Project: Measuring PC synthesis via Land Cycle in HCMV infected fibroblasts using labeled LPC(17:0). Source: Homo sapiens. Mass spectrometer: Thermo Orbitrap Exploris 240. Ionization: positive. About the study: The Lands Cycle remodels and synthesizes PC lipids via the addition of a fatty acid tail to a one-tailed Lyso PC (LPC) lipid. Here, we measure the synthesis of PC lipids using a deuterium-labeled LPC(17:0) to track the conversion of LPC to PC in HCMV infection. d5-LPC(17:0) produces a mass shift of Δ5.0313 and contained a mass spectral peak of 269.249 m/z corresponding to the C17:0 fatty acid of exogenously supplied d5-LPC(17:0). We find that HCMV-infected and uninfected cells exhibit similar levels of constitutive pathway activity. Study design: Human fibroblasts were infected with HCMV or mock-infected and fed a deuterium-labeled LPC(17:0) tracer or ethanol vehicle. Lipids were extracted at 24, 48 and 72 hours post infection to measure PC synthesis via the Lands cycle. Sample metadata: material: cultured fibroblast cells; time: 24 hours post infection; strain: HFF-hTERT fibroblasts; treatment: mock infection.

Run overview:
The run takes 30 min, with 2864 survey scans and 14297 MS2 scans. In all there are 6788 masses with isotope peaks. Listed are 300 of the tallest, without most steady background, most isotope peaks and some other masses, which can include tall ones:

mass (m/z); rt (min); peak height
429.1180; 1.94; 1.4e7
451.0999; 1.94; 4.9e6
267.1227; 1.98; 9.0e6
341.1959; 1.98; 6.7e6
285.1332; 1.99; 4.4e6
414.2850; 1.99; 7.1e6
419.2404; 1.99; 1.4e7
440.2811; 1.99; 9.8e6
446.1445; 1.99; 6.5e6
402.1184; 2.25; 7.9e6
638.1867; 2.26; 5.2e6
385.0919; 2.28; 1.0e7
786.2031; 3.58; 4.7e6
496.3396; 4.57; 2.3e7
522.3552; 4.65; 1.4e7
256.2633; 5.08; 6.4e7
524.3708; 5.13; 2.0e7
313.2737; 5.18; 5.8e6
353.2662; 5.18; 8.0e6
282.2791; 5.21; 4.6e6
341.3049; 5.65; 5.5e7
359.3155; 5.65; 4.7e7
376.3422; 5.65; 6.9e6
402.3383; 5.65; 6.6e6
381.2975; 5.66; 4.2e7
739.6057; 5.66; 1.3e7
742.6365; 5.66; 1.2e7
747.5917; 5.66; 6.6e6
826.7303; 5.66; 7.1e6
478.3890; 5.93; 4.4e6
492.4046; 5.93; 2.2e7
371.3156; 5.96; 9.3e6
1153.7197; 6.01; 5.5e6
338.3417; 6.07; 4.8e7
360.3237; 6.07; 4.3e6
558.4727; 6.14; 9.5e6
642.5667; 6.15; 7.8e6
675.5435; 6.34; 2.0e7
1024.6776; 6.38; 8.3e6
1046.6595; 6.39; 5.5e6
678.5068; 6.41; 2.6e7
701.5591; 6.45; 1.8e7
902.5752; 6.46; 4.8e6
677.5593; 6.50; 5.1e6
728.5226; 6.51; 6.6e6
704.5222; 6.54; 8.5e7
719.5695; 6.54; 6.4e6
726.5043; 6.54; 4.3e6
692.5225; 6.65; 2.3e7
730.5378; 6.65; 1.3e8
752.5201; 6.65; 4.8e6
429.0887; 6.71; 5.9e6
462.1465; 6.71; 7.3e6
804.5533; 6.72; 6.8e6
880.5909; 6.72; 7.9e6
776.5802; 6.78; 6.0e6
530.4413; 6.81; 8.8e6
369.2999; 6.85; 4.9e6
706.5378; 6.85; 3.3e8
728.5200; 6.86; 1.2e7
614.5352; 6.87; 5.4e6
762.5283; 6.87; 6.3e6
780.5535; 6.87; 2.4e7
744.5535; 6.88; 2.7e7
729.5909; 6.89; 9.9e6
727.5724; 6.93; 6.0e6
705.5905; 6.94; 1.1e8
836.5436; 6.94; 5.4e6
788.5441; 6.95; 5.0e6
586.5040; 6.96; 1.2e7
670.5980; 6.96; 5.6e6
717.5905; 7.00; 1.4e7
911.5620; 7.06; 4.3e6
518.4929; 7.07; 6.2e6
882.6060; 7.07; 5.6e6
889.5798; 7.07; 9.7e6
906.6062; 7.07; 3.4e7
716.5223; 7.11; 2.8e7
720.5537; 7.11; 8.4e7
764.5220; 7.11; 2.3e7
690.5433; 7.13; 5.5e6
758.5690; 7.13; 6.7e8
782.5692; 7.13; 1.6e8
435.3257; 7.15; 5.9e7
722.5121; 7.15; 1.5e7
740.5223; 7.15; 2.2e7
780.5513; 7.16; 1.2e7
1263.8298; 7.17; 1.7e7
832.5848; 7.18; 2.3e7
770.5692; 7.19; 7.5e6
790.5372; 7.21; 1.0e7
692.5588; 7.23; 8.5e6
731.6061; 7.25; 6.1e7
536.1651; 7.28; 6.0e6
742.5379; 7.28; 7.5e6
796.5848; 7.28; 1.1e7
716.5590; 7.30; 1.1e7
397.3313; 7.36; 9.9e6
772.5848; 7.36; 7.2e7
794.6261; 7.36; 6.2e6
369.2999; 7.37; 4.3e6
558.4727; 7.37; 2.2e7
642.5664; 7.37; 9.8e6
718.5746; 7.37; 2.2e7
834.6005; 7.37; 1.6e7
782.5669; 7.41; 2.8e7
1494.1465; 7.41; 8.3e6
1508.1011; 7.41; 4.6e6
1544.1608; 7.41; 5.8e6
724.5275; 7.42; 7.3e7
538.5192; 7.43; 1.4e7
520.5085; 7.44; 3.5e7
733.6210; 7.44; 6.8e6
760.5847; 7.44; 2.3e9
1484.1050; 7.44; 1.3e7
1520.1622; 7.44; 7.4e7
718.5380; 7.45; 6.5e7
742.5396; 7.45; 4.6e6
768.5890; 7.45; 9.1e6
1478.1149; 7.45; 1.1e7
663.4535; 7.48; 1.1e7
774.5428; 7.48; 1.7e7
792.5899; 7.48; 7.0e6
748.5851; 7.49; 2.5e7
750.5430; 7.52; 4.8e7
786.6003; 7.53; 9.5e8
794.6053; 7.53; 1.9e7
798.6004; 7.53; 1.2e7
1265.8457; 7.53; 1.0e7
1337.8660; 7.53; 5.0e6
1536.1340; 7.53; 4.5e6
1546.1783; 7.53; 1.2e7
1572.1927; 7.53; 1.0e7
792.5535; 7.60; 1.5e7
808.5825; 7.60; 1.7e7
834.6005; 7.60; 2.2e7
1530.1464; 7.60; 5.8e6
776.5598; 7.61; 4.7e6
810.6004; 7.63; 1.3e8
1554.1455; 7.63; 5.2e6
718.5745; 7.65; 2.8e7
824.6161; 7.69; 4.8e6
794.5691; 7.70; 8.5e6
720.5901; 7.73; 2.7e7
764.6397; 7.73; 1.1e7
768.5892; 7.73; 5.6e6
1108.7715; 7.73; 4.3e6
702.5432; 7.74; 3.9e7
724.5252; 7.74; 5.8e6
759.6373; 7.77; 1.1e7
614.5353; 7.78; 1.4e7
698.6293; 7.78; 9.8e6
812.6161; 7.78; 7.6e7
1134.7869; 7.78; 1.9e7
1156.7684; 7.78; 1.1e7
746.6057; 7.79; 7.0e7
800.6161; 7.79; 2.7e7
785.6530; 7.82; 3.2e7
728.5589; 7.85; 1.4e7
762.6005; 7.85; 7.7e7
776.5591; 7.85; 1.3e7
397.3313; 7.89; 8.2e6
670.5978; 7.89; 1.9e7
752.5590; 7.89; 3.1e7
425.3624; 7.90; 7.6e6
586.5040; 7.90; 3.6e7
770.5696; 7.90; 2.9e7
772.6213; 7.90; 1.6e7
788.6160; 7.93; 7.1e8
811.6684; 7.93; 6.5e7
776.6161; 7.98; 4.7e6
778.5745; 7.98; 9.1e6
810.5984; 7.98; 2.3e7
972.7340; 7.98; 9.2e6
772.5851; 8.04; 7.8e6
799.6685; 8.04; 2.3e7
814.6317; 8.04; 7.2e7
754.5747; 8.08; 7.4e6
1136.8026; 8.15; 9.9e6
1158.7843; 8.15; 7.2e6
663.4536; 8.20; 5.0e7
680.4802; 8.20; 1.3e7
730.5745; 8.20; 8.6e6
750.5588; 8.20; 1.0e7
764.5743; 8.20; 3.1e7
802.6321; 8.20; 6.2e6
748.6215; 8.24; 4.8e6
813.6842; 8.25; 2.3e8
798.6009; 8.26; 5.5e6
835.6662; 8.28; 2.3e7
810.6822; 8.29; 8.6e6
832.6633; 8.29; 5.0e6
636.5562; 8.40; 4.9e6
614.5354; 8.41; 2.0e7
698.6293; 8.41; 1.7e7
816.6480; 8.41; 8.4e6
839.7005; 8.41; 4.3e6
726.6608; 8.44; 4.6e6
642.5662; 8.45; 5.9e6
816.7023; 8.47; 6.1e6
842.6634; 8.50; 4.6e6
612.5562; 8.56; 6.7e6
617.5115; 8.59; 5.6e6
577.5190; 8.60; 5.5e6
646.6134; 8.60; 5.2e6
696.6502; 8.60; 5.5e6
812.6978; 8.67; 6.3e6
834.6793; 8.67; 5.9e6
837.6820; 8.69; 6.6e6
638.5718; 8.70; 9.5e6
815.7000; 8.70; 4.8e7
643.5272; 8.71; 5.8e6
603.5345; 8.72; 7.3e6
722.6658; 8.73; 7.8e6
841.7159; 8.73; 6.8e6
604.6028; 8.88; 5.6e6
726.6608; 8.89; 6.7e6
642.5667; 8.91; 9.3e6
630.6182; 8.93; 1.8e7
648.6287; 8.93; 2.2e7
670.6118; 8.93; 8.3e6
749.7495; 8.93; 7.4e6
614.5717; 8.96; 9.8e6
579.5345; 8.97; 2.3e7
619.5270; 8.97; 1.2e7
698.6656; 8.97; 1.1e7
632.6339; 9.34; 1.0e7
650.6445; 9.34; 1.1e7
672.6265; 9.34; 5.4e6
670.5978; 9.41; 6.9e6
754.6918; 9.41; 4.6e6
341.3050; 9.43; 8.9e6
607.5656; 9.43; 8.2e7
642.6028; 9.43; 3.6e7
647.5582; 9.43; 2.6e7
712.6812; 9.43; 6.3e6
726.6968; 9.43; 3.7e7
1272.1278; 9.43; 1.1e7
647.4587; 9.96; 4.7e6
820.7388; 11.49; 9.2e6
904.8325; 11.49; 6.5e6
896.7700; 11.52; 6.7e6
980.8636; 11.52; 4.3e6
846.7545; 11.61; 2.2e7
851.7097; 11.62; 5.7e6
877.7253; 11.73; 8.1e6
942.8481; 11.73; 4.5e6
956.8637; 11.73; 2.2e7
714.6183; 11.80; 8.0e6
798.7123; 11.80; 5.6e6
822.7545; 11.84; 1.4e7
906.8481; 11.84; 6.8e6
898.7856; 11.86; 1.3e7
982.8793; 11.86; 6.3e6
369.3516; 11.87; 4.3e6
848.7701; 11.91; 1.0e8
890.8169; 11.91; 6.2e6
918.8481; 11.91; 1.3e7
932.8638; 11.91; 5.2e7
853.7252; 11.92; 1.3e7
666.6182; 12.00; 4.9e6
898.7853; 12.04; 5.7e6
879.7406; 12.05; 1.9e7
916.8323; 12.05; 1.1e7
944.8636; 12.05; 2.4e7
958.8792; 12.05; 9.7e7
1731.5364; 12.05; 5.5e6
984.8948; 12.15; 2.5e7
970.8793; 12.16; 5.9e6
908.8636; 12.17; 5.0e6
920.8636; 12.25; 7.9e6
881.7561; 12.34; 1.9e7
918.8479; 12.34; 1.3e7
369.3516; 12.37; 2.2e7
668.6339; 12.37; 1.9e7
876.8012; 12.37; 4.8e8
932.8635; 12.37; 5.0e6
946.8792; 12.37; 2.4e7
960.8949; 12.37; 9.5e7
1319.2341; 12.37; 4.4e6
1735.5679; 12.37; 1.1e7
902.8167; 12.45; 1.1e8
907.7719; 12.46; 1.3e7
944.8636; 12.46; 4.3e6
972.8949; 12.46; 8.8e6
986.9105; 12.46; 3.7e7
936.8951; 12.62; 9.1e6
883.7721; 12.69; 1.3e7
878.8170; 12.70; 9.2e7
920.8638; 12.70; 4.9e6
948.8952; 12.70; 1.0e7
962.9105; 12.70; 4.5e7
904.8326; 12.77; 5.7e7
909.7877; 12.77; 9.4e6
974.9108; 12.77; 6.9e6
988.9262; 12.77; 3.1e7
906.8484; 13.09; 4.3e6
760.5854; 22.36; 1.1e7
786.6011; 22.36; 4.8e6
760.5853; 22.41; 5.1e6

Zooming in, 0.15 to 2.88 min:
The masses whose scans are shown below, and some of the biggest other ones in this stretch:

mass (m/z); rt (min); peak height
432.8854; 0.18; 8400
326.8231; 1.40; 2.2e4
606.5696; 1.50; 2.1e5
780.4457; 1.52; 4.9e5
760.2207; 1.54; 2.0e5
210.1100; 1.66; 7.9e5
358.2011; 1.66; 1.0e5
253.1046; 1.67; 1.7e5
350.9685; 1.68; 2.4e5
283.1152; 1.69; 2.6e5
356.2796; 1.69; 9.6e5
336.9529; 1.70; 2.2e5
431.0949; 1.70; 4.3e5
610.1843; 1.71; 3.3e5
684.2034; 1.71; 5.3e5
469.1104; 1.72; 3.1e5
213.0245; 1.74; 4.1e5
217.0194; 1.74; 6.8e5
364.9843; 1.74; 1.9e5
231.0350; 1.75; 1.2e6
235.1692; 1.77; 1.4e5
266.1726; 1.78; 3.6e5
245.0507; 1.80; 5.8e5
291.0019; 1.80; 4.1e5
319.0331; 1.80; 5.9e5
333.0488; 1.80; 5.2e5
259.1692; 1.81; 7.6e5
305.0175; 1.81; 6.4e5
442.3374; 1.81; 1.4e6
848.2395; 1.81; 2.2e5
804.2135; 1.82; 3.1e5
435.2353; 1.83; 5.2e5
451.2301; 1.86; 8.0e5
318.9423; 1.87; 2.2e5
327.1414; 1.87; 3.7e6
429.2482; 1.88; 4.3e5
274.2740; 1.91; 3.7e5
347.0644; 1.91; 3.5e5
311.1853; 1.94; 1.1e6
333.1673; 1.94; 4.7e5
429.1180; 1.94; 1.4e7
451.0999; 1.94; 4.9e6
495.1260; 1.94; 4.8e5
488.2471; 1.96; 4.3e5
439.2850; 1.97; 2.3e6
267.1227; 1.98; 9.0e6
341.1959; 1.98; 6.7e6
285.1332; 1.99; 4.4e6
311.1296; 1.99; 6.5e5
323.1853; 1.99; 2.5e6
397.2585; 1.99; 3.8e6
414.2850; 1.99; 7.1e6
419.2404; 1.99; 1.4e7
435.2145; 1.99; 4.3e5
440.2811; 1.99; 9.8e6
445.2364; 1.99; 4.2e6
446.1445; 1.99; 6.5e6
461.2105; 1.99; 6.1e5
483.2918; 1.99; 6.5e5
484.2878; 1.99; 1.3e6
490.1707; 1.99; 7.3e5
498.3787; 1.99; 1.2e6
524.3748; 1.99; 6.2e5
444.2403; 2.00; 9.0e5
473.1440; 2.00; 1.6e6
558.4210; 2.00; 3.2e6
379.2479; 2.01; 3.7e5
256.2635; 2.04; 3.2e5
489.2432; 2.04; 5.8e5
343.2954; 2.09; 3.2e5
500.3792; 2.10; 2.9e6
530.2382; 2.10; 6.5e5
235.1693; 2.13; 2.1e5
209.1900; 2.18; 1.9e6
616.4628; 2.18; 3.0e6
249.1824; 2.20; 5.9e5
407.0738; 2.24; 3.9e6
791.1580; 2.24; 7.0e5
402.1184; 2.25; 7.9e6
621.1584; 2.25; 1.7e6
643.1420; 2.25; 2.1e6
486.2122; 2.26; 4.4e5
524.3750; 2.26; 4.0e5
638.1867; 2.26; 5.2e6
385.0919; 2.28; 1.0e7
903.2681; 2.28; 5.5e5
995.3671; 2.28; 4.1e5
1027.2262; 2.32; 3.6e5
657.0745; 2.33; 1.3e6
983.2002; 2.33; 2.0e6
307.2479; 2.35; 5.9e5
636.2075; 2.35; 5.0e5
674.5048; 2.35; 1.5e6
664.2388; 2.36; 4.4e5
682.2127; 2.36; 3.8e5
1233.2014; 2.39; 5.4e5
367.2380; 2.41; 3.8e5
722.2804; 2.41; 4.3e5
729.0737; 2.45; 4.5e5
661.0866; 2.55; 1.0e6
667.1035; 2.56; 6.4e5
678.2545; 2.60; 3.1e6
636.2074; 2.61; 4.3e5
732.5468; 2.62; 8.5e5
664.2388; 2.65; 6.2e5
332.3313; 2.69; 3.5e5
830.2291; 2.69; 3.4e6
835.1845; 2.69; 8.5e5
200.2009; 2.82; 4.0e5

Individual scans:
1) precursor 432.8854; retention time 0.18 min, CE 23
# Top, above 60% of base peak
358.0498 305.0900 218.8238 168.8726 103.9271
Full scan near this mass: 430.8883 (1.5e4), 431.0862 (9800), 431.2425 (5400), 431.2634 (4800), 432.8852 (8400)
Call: Reads as inorganic or metal-containing ion. Confidence 0.65.

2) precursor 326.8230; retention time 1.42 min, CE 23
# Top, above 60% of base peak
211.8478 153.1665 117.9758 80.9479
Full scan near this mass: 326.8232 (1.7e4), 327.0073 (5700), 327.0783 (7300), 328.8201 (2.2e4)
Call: Reads as inorganic or metal-containing ion. Confidence 0.65.

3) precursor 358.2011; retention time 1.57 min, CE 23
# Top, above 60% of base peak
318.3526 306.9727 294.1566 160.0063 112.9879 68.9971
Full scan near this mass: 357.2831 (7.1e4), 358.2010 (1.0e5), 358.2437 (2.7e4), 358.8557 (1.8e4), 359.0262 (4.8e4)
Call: Best ion formula, uncertain: C21H28NO4+. This scan alone may not settle the call.

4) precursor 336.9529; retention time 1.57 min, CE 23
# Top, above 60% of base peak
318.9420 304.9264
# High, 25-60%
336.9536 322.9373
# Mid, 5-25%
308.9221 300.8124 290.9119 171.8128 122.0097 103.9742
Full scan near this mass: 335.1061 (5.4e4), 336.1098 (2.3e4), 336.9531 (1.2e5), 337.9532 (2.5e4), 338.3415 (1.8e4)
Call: Reads as inorganic or metal-containing ion. Confidence 0.80.

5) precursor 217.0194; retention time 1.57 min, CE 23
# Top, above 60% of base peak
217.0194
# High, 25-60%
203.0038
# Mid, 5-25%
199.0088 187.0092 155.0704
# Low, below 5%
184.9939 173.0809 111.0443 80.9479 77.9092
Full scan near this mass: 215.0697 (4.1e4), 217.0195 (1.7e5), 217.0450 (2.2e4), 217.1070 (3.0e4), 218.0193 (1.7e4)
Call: Neutral losses: H2O to 199.0088, CH2O to 187.0092.

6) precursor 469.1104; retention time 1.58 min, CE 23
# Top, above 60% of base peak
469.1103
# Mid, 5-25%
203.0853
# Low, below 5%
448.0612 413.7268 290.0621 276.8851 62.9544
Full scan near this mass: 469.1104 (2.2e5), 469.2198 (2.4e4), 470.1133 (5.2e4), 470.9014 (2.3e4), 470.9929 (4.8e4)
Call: Best ion formula, uncertain: C22H22NaO10+. Confidence 0.66.

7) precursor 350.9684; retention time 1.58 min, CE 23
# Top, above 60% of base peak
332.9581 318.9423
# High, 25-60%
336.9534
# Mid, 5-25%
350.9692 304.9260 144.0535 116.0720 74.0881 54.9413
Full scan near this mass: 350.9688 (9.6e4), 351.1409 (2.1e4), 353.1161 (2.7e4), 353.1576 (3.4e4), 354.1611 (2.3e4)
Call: Reads as inorganic or metal-containing ion. Confidence 0.80.

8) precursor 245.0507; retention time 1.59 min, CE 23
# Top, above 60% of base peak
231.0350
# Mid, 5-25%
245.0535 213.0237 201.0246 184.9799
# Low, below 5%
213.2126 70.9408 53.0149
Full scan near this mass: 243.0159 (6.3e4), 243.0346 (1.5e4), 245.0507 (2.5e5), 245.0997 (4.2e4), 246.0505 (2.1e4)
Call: Formula candidates: C10H14ClN2OS+ 0.28.

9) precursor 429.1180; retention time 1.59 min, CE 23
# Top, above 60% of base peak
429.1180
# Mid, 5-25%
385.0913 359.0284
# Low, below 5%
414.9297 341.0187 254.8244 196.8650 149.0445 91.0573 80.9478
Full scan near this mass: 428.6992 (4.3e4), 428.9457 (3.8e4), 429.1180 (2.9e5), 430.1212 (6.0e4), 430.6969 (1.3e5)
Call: Reads as siloxane background ion. Confidence 0.95.

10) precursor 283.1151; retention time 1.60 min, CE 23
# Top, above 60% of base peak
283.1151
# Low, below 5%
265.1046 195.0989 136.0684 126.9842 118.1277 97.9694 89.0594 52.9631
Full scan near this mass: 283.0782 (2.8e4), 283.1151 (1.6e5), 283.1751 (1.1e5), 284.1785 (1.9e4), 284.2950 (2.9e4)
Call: Neutral losses: H2O to 265.1046. Fragments: 265.1046 C12H18NaO5+, 195.0989 C9H16NaO3+, 89.0594 C4H9O2+. Best ion formula, uncertain: C12H20NaO6+. Confidence 0.74.

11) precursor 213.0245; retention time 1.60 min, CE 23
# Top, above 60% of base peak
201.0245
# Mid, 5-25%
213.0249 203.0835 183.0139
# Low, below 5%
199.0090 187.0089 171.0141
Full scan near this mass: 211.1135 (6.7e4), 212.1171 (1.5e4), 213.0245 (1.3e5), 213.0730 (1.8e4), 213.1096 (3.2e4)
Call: Neutral losses: CH2O to 183.0139. Formula candidates: C6H13O4S2+ 0.51; C9H10ClN2S+ 0.48. If right, neutral C6H12O4S2, [M+H]+.

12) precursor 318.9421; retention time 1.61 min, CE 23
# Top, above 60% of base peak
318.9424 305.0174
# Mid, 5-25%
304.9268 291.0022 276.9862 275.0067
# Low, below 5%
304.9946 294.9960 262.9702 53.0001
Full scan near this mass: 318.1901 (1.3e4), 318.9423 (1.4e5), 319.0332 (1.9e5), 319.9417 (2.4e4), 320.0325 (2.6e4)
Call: Reads as inorganic or metal-containing ion. This scan alone may not settle the call. Confidence 0.78. The spectrum may be mixed.

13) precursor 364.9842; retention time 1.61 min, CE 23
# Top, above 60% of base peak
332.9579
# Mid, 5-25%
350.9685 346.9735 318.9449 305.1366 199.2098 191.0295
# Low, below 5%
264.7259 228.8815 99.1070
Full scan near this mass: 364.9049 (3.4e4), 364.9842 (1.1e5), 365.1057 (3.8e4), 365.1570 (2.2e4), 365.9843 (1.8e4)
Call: Reads as inorganic or metal-containing ion. Confidence 0.80.

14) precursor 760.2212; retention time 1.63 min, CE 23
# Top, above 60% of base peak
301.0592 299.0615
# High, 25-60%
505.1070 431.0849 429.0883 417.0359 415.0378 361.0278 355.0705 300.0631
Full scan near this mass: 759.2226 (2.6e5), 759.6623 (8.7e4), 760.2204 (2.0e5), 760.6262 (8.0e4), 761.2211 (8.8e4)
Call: No confident match or formula.

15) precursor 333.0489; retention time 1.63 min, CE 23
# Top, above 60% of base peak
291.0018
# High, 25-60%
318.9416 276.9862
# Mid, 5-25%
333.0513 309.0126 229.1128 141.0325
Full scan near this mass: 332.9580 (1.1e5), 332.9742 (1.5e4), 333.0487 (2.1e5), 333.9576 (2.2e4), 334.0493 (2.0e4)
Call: Neutral losses: C3H6 to 291.0018, C4H8 to 276.9862.

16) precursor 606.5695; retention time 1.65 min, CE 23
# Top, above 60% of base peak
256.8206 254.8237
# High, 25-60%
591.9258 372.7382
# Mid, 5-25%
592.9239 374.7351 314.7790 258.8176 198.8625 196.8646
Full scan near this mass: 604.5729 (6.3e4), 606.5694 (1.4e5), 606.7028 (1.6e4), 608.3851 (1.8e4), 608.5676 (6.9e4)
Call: Reads as inorganic or metal-containing ion. Confidence 0.80.

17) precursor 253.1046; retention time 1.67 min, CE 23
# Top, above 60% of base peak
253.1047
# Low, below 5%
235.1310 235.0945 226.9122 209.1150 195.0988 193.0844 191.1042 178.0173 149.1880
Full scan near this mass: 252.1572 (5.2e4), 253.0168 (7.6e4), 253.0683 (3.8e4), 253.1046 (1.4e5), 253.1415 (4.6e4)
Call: Neutral losses: H2O to 235.0945, CO2 to 209.1150, C2H4O2 to 193.0844. Assigned ions: 235.0945 C11H16NaO4+, 209.1150 C10H18NaO3+, 195.0988 C9H16NaO3+, 193.0844 C9H14NaO3+, 191.1042 C10H16NaO2+. Best ion formula, uncertain: C11H18NaO5+. Confidence 0.51. The spectrum may be mixed.

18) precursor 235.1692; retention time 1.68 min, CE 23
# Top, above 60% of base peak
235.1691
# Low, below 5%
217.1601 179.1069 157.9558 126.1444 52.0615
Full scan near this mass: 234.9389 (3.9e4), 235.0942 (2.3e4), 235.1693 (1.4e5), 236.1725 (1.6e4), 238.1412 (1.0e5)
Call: Neutral losses: C4H8 to 179.1069. Best ion formula, uncertain: C15H23O2+.

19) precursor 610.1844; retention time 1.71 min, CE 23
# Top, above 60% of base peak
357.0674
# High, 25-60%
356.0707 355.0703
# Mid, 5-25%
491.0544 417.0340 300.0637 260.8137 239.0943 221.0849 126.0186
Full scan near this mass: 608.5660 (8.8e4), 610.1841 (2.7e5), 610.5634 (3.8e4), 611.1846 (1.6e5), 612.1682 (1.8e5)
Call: Reads as siloxane background ion. This scan alone may not settle the call. Confidence 0.93.

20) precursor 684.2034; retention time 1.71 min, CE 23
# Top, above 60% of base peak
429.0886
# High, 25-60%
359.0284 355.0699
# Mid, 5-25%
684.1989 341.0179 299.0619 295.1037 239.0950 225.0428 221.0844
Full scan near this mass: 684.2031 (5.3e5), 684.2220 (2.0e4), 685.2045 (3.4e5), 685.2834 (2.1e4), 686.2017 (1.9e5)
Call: Reads as siloxane background ion. Confidence 0.95.

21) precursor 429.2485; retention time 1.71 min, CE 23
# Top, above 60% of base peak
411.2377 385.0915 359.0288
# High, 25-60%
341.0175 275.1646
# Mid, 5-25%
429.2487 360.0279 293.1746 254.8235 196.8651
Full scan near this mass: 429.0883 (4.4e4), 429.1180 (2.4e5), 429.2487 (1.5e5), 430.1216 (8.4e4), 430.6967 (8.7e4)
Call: Neutral losses: H2O to 411.2377. The spectrum may be mixed.

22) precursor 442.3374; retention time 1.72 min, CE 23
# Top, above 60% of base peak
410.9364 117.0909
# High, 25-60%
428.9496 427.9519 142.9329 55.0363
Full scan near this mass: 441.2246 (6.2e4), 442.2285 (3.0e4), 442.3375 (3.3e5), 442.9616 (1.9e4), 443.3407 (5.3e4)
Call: Best ion formula, uncertain: C21H48NO8+. This ion alone may not settle the call.

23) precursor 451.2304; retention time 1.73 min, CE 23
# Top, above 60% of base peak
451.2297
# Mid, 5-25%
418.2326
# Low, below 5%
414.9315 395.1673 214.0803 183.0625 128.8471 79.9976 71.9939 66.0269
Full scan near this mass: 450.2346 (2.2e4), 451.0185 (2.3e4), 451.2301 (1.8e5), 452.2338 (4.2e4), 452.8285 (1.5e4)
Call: Neutral losses: C4H8 to 395.1673. Fragments: 395.1673 C18H28NaO8+, 183.0625 C7H12NaO4+. Best ion formula, uncertain: C22H36NaO8+.

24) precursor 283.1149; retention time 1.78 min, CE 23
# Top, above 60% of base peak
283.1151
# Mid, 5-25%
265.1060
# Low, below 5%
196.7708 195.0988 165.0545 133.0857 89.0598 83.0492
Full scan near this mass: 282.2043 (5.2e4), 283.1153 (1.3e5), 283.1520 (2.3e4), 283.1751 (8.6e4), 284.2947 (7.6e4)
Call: Best ion formula, uncertain: C12H20NaO6+. This scan alone may not settle the call. Confidence 0.72.

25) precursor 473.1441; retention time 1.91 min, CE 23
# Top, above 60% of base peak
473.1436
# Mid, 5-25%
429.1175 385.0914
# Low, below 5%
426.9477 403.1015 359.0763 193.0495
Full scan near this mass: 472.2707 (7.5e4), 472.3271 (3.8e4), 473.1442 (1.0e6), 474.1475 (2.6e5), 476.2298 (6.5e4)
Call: Assigned product ions: 429.1175 C22H21O9+, 403.1015 C20H19O9+, 385.0914 C20H17O8+, 193.0495 C10H9O4+. Tentatively O=C1OCCOCCOC(=O)c2cccc(c2)C(=O)OCCOCCOC(=O)c2cccc1c2 or a related isomer (C24H24O10, [M+H]+). Confidence 0.52.

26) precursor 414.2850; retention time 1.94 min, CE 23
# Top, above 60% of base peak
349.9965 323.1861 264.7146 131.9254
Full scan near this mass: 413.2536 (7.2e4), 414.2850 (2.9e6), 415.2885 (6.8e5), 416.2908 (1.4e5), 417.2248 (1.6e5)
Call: Best ion formula, uncertain: C22H40NO6+. This scan alone may not settle the call. Much of the strong signal is not assigned to this ion.

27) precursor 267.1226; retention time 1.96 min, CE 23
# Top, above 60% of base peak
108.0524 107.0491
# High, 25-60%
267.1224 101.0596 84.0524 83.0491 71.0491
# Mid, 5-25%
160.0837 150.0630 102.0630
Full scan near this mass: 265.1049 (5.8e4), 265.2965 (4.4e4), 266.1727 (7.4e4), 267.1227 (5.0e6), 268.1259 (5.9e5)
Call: Assigned ions: 107.0491 C7H7O+, 83.0491 C5H7O+. Best ion formula, uncertain: C14H19O5+. Confidence 0.81.
Chance of each structure for C14H18O5 [M+H]+:
- COC1CC(O)C2OC(c3ccccc3)OCC2O1 (0.07)
- Methyl 4,6-O-benzylidene-3-deoxy-a-glucopyranoside, COC1OC2COC(c3ccccc3)OC2CC1O (0.06)
- something else (0.87)

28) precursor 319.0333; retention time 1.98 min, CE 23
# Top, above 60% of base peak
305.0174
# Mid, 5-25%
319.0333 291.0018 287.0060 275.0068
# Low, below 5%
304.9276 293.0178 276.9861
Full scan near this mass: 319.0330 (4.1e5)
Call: Formula candidates: C8H15O11S+ 0.48.

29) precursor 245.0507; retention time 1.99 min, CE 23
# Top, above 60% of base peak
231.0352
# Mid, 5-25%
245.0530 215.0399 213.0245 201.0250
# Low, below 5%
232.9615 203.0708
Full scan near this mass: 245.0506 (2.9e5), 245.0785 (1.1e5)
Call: Neutral losses: CH4O to 213.0245. Formula candidates: C10H14ClN2OS+ 0.76; C9H14N2O2PS+ 0.16. If right, neutral C10H13ClN2OS, [M+H]+. Under C10H14ClN2OS+: fragments: 231.0352 C9H12ClN2OS+, 215.0399 C9H12ClN2S+, 213.0245 C9H10ClN2S+, 201.0250 C8H10ClN2S+.

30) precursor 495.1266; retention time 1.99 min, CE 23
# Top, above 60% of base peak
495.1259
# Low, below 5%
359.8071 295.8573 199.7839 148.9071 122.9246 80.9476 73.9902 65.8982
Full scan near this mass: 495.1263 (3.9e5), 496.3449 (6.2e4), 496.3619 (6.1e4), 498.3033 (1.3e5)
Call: Appears at about the same time as scan 25, and the two masses fit one molecule, C24H24O10, as [M+H]+ there and [M+Na]+ here. That would make the ion C24H24NaO10+.

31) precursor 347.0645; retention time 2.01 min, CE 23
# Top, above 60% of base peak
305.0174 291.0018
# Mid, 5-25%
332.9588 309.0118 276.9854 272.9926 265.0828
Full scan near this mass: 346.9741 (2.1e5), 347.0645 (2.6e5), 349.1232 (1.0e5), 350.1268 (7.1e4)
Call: Neutral losses: C3H6 to 305.0174, C4H8 to 291.0018.

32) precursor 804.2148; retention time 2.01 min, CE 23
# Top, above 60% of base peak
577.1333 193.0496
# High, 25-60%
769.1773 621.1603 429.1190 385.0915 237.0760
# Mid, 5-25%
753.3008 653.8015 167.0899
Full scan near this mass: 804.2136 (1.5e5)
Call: Neutral losses: H2O + NH3 to 769.1773. Fragments: 769.1773 C40H33O16+, 577.1333 C30H25O12+, 237.0760 C12H13O5+, 193.0496 C10H9O4+. C40H38NO17+; most likely C40H34O17 as [M+NH4]+. No structure assigned. Confidence 0.83.
Chance of each structure for C40H34O17 [M+NH4]+:
- O=C(O)c1ccc(C(=O)OCCOC(=O)c2ccc(C(=O)OCCOC(=O)c3ccc(C(=O)OCCOC(=O)c4ccc(C(=O)OCCO)cc4)cc3)cc2)cc1 (0.45)
- something else (0.55)

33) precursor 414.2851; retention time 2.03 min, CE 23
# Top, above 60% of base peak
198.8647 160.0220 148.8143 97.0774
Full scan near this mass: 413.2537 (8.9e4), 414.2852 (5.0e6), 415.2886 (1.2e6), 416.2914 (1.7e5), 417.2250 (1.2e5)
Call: Best ion formula, uncertain: C22H40NO6+. This ion alone may not settle the call. Much of the strong signal is not assigned to this ion.

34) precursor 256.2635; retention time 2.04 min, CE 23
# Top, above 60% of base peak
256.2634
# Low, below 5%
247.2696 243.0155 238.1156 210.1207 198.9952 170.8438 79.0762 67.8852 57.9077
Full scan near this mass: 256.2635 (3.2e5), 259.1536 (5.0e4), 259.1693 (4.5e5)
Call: Best ion formula, uncertain: C16H34NO+. This scan alone may not settle the call.

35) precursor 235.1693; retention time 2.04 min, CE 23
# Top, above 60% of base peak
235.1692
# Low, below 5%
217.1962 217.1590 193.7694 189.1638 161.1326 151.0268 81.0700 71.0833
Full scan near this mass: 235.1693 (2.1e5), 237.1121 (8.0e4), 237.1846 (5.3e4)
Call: Neutral losses: H2O to 217.1590, CH2O2 to 189.1638. Peaks explained: 217.1590 C15H21O+, 189.1638 C14H21+, 161.1326 C12H17+. C15H23O2+; most likely C15H22O2 as [M+H]+. No structure assigned. Confidence 0.74.
Chance of each structure for C15H22O2 [M+H]+:
- Valerenic acid, CC(=CC1CCC(C)C2CCC(C)=C12)C(=O)O (0.38)
- CC1CCC2C(C)C(=O)OC(C3=CCCC3)C12 (0.04)
- something else (0.58)

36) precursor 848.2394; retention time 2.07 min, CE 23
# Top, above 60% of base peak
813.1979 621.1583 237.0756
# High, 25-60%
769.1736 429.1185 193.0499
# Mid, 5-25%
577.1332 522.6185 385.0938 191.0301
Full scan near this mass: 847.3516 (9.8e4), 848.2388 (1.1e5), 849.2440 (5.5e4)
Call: Best ion formula, uncertain: C42H42NO18+. Confidence 0.82.

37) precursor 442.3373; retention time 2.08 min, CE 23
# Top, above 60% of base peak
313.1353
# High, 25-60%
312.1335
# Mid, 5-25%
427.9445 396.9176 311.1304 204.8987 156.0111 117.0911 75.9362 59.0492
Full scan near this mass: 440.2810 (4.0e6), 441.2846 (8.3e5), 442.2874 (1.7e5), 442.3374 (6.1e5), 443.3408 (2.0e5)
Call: Fragment formulas: 117.0911 C6H13O2+, 59.0492 C3H7O+. Best ion formula, uncertain: C21H48NO8+. Much of the strong signal is not assigned to this ion.

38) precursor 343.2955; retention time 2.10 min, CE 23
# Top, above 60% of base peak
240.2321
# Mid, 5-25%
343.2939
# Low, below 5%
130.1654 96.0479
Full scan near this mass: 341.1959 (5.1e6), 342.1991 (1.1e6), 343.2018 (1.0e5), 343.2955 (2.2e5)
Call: Composition C19H39N2O3+; not identified further. Confidence 1.00.

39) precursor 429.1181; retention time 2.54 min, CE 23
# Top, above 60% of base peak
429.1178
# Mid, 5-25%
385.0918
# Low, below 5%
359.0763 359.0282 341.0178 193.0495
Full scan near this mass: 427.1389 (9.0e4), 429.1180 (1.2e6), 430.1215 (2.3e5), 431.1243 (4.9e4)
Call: Reads as siloxane background ion. This scan alone may not settle the call. Confidence 0.93.

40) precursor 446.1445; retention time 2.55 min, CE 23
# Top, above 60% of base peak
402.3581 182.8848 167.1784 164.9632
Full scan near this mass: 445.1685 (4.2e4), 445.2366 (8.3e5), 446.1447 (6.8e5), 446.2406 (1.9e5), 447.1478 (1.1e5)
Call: Best ion formula, uncertain: C22H24NO9+. This ion alone may not settle the call.

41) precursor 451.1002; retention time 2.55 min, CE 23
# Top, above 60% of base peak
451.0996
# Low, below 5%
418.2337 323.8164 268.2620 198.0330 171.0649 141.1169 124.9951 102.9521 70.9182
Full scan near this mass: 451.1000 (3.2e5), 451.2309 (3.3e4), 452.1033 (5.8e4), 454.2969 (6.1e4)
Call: Best ion formula, uncertain: C22H20NaO9+. This ion alone may not settle the call.

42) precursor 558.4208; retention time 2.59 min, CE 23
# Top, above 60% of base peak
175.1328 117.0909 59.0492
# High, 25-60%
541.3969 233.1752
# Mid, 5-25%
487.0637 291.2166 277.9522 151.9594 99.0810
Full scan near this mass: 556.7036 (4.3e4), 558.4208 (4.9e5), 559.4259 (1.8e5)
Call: Assigned ions: 175.1328 C9H19O3+, 117.0909 C6H13O2+, 59.0492 C3H7O+. [M+NH4]+ of C27H56O10, probably PPG (9), CC(O)COC(C)COC(C)COC(C)COC(C)COC(C)COC(C)COC(C)COC(C)CO. Confidence 0.85. Likely class: Organooxygen compounds.
Chance of each structure for C27H56O10 [M+NH4]+:
- PPG (9), CC(O)COC(C)COC(C)COC(C)COC(C)COC(C)COC(C)COC(C)COC(C)CO (0.85)
- something else (0.15)

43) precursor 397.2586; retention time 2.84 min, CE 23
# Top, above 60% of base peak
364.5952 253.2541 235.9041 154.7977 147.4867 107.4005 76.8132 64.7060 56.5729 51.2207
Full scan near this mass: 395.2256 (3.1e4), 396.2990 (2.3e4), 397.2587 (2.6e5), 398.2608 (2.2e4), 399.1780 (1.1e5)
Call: Best ion formula, uncertain: C22H37O6+. This scan alone may not settle the call. Much of the strong signal is not assigned to this ion.

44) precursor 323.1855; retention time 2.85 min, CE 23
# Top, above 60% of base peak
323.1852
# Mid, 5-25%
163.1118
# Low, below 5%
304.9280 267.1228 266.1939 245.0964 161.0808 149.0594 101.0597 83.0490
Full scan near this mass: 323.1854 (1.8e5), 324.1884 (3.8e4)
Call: Neutral losses: C4H8 to 267.1228. Assigned product ions: 267.1228 C14H19O5+, 163.1118 C11H15O+, 161.0808 C7H13O4+, 149.0594 C9H9O2+, 101.0597 C5H9O2+, 83.0490 C5H7O+. Best ion formula, uncertain: C18H27O5+. Confidence 0.81.

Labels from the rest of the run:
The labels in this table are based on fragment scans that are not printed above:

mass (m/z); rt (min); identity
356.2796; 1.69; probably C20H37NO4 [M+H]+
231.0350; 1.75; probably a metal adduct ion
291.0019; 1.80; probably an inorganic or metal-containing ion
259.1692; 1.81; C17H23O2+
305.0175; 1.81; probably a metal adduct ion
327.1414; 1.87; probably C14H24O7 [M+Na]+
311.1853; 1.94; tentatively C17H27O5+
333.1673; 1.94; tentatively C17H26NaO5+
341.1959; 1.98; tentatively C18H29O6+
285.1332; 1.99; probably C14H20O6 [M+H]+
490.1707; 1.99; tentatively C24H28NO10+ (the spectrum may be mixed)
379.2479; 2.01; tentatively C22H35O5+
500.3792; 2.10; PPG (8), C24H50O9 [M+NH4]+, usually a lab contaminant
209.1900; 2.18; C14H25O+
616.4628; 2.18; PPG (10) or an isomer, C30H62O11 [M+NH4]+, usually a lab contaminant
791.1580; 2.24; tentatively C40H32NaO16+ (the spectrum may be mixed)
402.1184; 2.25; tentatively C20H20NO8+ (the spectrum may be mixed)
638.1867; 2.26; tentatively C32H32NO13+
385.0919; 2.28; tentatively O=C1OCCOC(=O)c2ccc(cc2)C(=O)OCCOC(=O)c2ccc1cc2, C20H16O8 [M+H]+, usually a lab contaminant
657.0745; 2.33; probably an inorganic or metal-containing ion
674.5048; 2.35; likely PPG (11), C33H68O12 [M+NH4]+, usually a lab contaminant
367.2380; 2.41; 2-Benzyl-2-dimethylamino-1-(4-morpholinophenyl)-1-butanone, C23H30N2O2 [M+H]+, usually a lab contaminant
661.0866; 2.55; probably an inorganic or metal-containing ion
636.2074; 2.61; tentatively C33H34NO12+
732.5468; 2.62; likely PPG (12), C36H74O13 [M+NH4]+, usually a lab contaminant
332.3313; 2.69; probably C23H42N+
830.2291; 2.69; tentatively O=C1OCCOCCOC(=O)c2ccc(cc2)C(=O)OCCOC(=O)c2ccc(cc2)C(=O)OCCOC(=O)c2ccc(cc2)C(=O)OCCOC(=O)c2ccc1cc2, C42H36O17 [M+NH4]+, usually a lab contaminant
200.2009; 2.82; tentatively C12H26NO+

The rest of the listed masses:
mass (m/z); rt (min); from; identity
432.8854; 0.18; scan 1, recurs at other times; probably an inorganic or metal-containing ion (perhaps background, or a peak's tail)
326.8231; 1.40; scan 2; probably an inorganic or metal-containing ion
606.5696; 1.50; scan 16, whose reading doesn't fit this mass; not assigned
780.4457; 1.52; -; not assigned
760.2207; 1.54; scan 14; not assigned
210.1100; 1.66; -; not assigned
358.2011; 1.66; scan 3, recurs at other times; tentatively C21H28NO4+ (perhaps background, or a peak's tail)
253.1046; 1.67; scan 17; tentatively C11H18NaO5+ (the spectrum may be mixed)
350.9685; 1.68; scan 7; probably an inorganic or metal-containing ion
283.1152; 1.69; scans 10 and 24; tentatively C12H20NaO6+
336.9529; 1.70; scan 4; probably an inorganic or metal-containing ion
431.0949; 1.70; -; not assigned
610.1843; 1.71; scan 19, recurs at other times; probably a siloxane background ion (perhaps background, or a peak's tail)
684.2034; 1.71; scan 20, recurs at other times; probably a siloxane background ion (perhaps background, or a peak's tail)
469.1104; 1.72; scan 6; tentatively C22H22NaO10+
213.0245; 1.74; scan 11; not assigned
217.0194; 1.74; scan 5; not assigned
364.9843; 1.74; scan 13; probably an inorganic or metal-containing ion
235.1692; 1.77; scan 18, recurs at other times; tentatively C15H23O2+ (perhaps background, or a peak's tail)
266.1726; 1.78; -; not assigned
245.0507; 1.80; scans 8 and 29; not assigned
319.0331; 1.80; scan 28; not assigned
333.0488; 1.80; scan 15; not assigned
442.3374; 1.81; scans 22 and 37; tentatively C21H48NO8+
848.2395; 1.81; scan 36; tentatively C42H42NO18+
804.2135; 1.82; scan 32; probably C40H34O17 [M+NH4]+
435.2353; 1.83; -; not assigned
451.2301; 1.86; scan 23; tentatively C22H36NaO8+
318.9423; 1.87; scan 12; probably an inorganic or metal-containing ion
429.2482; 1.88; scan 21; not assigned
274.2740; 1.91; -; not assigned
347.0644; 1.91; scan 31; not assigned
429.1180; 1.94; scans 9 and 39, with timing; probably [M+H]+ of the molecule that gives 451.0999 (tentatively C22H20O9)
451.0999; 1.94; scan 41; tentatively C22H20NaO9+, which with 429.1180 and 446.1445 fits [M+Na]+ of C22H20O9
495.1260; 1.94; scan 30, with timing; probably [M+Na]+ of the molecule that gives 473.1440 (C24H24O10), usually a lab contaminant
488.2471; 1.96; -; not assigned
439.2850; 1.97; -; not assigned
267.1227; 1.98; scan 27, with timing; probably [M+H-H2O]+ of the molecule that gives 285.1332 (C14H20O6)
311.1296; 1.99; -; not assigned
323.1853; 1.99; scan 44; tentatively C18H27O5+
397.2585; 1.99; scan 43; tentatively C22H37O6+ (the spectrum may be mixed)
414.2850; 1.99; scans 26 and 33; tentatively C22H40NO6+ (the spectrum may be mixed), which with 419.2404 and 435.2145 fits [M+NH4]+ of C22H36O6
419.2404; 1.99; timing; probably [M+Na]+ of the molecule that gives 414.2850 (tentatively C22H36O6)
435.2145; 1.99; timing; probably [M+K]+ of the molecule that gives 414.2850 (tentatively C22H36O6)
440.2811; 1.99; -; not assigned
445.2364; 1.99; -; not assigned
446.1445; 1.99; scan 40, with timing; probably [M+NH4]+ of the molecule that gives 451.0999 (tentatively C22H20O9)
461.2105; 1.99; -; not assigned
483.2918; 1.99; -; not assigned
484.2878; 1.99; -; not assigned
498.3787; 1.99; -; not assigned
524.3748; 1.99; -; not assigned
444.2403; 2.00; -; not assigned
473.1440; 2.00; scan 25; tentatively O=C1OCCOCCOC(=O)c2cccc(c2)C(=O)OCCOCCOC(=O)c2cccc1c2 or an isomer, C24H24O10 [M+H]+, usually a lab contaminant
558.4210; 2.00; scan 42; likely PPG (9), C27H56O10 [M+NH4]+, usually a lab contaminant
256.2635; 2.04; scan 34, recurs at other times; tentatively C16H34NO+ (perhaps background, or a peak's tail)
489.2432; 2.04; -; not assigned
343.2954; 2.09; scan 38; C19H39N2O3+
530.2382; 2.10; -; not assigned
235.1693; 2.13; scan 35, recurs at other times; probably C15H22O2 [M+H]+ (perhaps background, or a peak's tail)
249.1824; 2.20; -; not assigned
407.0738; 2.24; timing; probably [M+Na]+ of the molecule that gives 385.0919 (C20H16O8), usually a lab contaminant
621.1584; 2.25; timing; probably [M+H]+ of the molecule that gives 638.1867 (tentatively C32H28O13)
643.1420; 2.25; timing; probably [M+Na]+ of the molecule that gives 638.1867 (tentatively C32H28O13)
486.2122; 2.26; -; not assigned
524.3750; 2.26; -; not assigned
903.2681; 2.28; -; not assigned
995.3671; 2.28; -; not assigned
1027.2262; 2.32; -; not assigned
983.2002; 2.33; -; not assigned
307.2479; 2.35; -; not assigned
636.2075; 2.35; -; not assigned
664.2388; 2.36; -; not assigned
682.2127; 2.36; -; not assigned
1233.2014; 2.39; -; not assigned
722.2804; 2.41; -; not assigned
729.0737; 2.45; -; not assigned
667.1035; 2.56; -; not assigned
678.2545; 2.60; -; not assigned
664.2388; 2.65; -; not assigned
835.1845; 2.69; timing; probably [M+Na]+ of the molecule that gives 830.2291 (C42H36O17), usually a lab contaminant

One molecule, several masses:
- At 1.94 min, 3 masses probably come from one molecule, C22H20O9: 451.0999 [M+Na]+, 429.1180 [M+H]+ and 446.1445 [M+NH4]+.
- At 1.99 min, 2 masses probably come from one molecule, C14H20O6: 285.1332 [M+H]+ and 267.1227 [M+H-H2O]+.
- At 1.99 min, 3 masses probably come from one molecule, C22H36O6: 414.2850 [M+NH4]+, 419.2404 [M+Na]+ and 435.2145 [M+K]+.
- At 2.00 min, 2 masses probably come from one molecule, tentatively O=C1OCCOCCOC(=O)c2cccc(c2)C(=O)OCCOCCOC(=O)c2cccc1c2 or an isomer (C24H24O10), usually a lab contaminant: 473.1440 [M+H]+ and 495.1260 [M+Na]+.
- At 2.26 min, 3 masses probably come from one molecule, C32H28O13: 638.1867 [M+NH4]+, 621.1584 [M+H]+ and 643.1420 [M+Na]+.
- At 2.28 min, 2 masses probably come from one molecule, tentatively O=C1OCCOC(=O)c2ccc(cc2)C(=O)OCCOC(=O)c2ccc1cc2 (C20H16O8), usually a lab contaminant: 385.0919 [M+H]+ and 407.0738 [M+Na]+.
- At 2.69 min, 2 masses probably come from one molecule, tentatively O=C1OCCOCCOC(=O)c2ccc(cc2)C(=O)OCCOC(=O)c2ccc(cc2)C(=O)OCCOC(=O)c2ccc(cc2)C(=O)OCCOC(=O)c2ccc1cc2 (C42H36O17), usually a lab contaminant: 830.2291 [M+NH4]+ and 835.1845 [M+Na]+.